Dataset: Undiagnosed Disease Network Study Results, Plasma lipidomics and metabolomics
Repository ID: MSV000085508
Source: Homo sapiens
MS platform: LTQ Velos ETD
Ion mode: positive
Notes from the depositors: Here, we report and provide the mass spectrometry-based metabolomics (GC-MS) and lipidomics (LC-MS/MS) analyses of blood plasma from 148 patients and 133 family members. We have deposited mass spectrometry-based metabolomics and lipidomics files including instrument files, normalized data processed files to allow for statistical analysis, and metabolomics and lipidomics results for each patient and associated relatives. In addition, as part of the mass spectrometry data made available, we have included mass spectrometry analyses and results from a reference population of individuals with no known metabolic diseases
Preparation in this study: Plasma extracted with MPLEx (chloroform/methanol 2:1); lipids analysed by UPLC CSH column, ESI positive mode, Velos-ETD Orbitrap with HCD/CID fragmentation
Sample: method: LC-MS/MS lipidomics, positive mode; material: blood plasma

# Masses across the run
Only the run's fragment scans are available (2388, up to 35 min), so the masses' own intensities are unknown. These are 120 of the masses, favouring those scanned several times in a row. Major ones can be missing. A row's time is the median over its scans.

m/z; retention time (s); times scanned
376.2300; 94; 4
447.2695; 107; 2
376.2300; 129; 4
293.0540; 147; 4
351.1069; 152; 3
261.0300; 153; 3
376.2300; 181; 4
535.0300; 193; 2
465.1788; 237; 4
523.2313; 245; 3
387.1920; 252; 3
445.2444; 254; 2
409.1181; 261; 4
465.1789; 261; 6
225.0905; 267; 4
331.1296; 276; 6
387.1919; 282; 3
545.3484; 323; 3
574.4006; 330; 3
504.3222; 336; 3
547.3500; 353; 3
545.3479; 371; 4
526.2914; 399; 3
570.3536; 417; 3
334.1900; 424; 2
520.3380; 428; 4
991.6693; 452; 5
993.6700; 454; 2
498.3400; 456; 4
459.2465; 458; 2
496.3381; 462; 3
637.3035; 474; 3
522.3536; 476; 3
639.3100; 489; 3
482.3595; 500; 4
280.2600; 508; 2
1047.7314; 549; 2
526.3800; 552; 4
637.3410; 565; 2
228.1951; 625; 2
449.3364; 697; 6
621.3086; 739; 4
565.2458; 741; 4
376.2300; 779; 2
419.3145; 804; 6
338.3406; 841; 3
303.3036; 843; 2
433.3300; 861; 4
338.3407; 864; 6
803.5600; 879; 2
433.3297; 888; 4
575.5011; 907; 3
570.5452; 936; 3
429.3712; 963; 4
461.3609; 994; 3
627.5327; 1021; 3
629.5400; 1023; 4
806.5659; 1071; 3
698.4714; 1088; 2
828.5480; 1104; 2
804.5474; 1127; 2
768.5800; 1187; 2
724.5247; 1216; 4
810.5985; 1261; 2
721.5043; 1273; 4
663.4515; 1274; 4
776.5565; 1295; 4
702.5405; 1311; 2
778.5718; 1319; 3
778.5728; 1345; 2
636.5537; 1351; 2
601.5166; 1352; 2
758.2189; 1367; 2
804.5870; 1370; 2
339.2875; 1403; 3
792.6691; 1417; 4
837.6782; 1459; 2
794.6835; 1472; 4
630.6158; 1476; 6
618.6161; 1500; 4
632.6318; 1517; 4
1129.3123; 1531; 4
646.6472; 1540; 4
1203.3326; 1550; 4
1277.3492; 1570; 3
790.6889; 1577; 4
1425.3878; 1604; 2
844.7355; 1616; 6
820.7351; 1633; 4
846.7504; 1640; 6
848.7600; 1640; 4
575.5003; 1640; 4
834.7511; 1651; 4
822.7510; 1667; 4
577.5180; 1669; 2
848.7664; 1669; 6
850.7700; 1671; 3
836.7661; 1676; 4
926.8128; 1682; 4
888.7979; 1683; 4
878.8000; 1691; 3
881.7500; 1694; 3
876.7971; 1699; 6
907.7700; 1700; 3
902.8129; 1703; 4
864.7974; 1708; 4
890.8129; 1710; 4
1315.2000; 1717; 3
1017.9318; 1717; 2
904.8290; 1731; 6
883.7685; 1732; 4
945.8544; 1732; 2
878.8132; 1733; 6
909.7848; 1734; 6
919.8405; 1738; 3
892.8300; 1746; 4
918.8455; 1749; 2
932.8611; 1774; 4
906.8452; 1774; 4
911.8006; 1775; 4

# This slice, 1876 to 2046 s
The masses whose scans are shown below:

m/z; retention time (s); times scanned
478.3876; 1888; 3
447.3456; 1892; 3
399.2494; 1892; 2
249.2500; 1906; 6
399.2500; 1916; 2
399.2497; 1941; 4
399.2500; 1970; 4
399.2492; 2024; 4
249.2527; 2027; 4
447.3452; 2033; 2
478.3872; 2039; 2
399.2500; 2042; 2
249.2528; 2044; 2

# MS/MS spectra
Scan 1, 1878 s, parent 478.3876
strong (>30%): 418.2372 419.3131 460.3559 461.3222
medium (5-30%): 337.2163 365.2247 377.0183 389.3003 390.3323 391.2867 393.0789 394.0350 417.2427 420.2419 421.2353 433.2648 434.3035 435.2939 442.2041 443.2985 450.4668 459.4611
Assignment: Tentative composition C29H52NO4+. A better scan would help confirm this.

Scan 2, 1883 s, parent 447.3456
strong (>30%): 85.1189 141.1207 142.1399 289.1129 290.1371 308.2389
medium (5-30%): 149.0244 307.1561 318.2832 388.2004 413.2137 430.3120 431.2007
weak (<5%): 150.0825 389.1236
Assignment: Tentative composition C28H47O4+. A better scan would help confirm this. Some main peaks are unassigned, so the spectrum may be mixed.

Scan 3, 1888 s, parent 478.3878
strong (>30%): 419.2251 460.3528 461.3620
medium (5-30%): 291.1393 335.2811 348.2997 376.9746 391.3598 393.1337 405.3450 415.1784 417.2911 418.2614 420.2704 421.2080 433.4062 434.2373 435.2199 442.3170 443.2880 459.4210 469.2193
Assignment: Tentative composition C29H52NO4+.

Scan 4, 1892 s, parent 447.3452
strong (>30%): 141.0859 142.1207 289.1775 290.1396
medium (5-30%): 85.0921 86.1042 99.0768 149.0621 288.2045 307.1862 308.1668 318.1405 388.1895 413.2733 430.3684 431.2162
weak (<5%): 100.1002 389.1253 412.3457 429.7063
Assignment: Tentative composition C28H47O4+. Some main peaks are unassigned, so the spectrum may be mixed.

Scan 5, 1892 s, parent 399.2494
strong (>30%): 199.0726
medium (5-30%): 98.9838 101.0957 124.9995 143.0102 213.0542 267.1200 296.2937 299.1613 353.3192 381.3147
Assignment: Formula C18H39O7P, ion [M+H]+. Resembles Tri(butoxyethyl)phosphate (CCCCOCCOP(=O)(OCCOCCCC)OCCOCCCC) but not peak for peak; possibly an isomer. (Organic phosphoric acids and derivatives).
Annotated peaks:
- 124.9995 = C2H6O4P+
- 143.0102 = C2H8O5P+
- 199.0726 = C6H16O5P+
- 299.1613 = C12H28O6P+

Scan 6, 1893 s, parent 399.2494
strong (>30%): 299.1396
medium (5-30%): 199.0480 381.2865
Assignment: Composition C18H40O7P+; not identified further. A better scan would help confirm this. Some main peaks are unassigned, so the spectrum may be mixed.

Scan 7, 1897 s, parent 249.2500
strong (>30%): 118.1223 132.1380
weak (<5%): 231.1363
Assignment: No annotation.

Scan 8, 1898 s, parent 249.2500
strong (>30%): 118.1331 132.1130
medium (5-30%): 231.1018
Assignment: No confident match or formula.

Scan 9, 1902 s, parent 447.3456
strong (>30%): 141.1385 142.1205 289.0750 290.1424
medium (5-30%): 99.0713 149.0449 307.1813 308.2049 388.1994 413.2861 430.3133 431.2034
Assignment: Tentative composition C28H47O4+. A better scan would help confirm this. Some main peaks are unassigned, so the spectrum may be mixed.

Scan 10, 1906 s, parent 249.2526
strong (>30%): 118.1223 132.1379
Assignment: By mass alone: 132.1379 C7H18NO+, 118.1223 C6H16NO+.

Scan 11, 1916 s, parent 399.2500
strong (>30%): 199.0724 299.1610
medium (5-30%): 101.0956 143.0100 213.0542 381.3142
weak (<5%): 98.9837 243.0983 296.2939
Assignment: Tentative: Tri(butoxyethyl)phosphate (C18H39O7P, [M+H]+), CCCCOCCOP(=O)(OCCOCCCC)OCCOCCCC, or a close isomer. Compound class: Organic acids and derivatives > Organic phosphoric acids and derivatives.
Annotated peaks:
- 98.9837 = H4O4P+
- 101.0956 = C6H13O+
- 143.0100 = C2H8O5P+
- 199.0724 = C6H16O5P+
- 243.0983 = C8H20O6P+
- 299.1610 = C12H28O6P+

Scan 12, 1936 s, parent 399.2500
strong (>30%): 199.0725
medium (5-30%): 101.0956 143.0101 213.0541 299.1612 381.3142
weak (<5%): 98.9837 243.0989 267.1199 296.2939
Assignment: Formula C18H39O7P, ion [M+H]+. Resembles Tri(butoxyethyl)phosphate (CCCCOCCOP(=O)(OCCOCCCC)OCCOCCCC) but not peak for peak; possibly an isomer. Compound class: Organic acids and derivatives / Organic phosphoric acids and derivatives.
Annotated peaks:
- 98.9837 = H4O4P+
- 101.0956 = C6H13O+
- 143.0101 = C2H8O5P+
- 199.0725 = C6H16O5P+
- 243.0989 = C8H20O6P+
- 299.1612 = C12H28O6P+

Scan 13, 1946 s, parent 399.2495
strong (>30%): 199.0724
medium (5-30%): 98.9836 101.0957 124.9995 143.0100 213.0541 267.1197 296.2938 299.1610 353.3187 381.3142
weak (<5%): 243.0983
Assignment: Tentative: Tri(butoxyethyl)phosphate (C18H39O7P, [M+H]+), CCCCOCCOP(=O)(OCCOCCCC)OCCOCCCC, or a close isomer. Belongs to Organic acids and derivatives > Organic phosphoric acids and derivatives.
Annotated peaks:
- 98.9836 = H4O4P+
- 101.0957 = C6H13O+
- 124.9995 = C2H6O4P+
- 143.0100 = C2H8O5P+
- 199.0724 = C6H16O5P+
- 243.0983 = C8H20O6P+
- 299.1610 = C12H28O6P+

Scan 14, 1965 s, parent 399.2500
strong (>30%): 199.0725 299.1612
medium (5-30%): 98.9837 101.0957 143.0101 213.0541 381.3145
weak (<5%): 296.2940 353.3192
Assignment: C18H39O7P, [M+H]+: Tri(butoxyethyl)phosphate or an isomer (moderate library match). C(C)CCOCCOP(=O)(OCCOCCCC)OCCOCCCC. Class: Organic phosphoric acids and derivatives.
Annotated peaks:
- 98.9837 = H4O4P+
- 101.0957 = C6H13O+
- 143.0101 = C2H8O5P+
- 199.0725 = C6H16O5P+
- 299.1612 = C12H28O6P+

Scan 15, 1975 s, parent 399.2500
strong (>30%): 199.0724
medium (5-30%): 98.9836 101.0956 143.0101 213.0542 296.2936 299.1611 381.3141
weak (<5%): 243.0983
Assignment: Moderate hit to Tri(butoxyethyl)phosphate, CCCCOCCOP(=O)(OCCOCCCC)OCCOCCCC; C18H39O7P as [M+H]+. The formula is firmer than the structure. Compound class: Organic acids and derivatives > Organic phosphoric acids and derivatives.
Annotated peaks:
- 98.9836 = H4O4P+
- 101.0956 = C6H13O+
- 143.0101 = C2H8O5P+
- 199.0724 = C6H16O5P+
- 243.0983 = C8H20O6P+
- 299.1611 = C12H28O6P+

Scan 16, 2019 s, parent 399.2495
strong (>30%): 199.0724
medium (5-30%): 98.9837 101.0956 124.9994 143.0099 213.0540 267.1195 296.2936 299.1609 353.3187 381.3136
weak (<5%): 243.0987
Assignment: Level 3: C18H39O7P | [M+H]+ | Tri(butoxyethyl)phosphate or isomer | CCCCOCCOP(=O)(OCCOCCCC)OCCOCCCC. Compound class: Organic acids and derivatives > Organic phosphoric acids and derivatives.
Annotated peaks:
- 98.9837 = H4O4P+
- 101.0956 = C6H13O+
- 124.9994 = C2H6O4P+
- 143.0099 = C2H8O5P+
- 199.0724 = C6H16O5P+
- 243.0987 = C8H20O6P+
- 299.1609 = C12H28O6P+

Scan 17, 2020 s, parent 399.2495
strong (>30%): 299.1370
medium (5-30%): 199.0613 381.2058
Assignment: Composition C18H40O7P+; not identified further. A better scan would help confirm this. Some main peaks are unassigned, so the spectrum may be mixed.

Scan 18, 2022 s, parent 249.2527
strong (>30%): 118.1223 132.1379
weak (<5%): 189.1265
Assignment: By mass alone: 132.1379 C7H18NO+, 118.1223 C6H16NO+.

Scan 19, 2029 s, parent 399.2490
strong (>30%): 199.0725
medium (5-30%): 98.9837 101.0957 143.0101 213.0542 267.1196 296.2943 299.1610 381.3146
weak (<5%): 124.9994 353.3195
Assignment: Formula C18H39O7P, ion [M+H]+. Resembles Tri(butoxyethyl)phosphate (CCCCOCCOP(=O)(OCCOCCCC)OCCOCCCC) but not peak for peak; possibly an isomer. Belongs to Organic acids and derivatives > Organic phosphoric acids and derivatives.
Annotated peaks:
- 98.9837 = H4O4P+
- 101.0957 = C6H13O+
- 124.9994 = C2H6O4P+
- 143.0101 = C2H8O5P+
- 199.0725 = C6H16O5P+
- 299.1610 = C12H28O6P+

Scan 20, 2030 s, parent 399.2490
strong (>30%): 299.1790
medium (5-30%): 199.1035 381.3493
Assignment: Composition C18H40O7P+; not identified further. A better scan would help confirm this.

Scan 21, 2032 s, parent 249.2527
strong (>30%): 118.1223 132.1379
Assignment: By mass alone: 132.1379 C7H18NO+, 118.1223 C6H16NO+.

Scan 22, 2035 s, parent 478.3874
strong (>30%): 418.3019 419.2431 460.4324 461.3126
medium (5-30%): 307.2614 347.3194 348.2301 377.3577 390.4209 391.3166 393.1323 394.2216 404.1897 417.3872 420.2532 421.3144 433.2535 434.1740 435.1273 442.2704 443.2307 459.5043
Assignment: Tentative composition C29H52NO4+.

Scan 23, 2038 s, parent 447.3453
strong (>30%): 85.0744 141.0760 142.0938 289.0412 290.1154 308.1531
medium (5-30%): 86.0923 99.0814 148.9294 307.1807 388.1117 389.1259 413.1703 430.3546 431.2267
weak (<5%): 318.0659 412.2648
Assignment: Tentative composition C28H47O4+. A better scan would help confirm this. Some main peaks are unassigned, so the spectrum may be mixed.

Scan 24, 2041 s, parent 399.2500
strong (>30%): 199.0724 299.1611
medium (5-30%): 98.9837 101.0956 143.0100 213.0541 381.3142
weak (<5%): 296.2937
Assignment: Level 3: C18H39O7P | [M+H]+ | Tri(butoxyethyl)phosphate or isomer | CCCCOCCOP(=O)(OCCOCCCC)OCCOCCCC. Belongs to Organic acids and derivatives > Organic phosphoric acids and derivatives.
Annotated peaks:
- 98.9837 = H4O4P+
- 101.0956 = C6H13O+
- 143.0100 = C2H8O5P+
- 199.0724 = C6H16O5P+
- 299.1611 = C12H28O6P+

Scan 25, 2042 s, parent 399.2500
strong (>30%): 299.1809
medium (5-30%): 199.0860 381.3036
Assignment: Composition C18H40O7P+; not identified further. A better scan would help confirm this. Some main peaks are unassigned, so the spectrum may be mixed.

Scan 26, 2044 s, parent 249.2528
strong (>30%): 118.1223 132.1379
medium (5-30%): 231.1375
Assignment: By mass alone: 132.1379 C7H18NO+, 118.1223 C6H16NO+.

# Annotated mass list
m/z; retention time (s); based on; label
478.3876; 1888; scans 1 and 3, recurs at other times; tentatively C29H52NO4+ (perhaps background, or a peak's tail)
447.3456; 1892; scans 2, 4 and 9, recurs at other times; tentatively C28H47O4+ (the spectrum may be mixed) (perhaps background, or a peak's tail)
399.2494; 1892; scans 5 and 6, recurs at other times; tentatively Tri(butoxyethyl)phosphate or an isomer, C18H39O7P [M+H]+, usually a lab contaminant (perhaps background, or a peak's tail)
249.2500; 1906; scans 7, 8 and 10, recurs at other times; unknown (perhaps background, or a peak's tail)
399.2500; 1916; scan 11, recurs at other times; tentatively Tri(butoxyethyl)phosphate or an isomer, C18H39O7P [M+H]+, usually a lab contaminant (perhaps background, or a peak's tail)
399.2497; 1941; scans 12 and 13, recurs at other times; tentatively Tri(butoxyethyl)phosphate or an isomer, C18H39O7P [M+H]+, usually a lab contaminant (perhaps background, or a peak's tail)
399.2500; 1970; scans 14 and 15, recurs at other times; tentatively Tri(butoxyethyl)phosphate or an isomer, C18H39O7P [M+H]+, usually a lab contaminant (perhaps background, or a peak's tail)
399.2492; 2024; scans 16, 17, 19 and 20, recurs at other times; tentatively Tri(butoxyethyl)phosphate or an isomer, C18H39O7P [M+H]+, usually a lab contaminant (perhaps background, or a peak's tail)
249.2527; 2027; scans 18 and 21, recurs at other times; unknown (perhaps background, or a peak's tail)
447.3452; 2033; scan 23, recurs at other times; tentatively C28H47O4+ (the spectrum may be mixed) (perhaps background, or a peak's tail)
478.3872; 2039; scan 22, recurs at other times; tentatively C29H52NO4+ (perhaps background, or a peak's tail)
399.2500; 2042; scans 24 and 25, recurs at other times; tentatively Tri(butoxyethyl)phosphate or an isomer, C18H39O7P [M+H]+, usually a lab contaminant (perhaps background, or a peak's tail)
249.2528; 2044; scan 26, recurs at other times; unknown (perhaps background, or a peak's tail)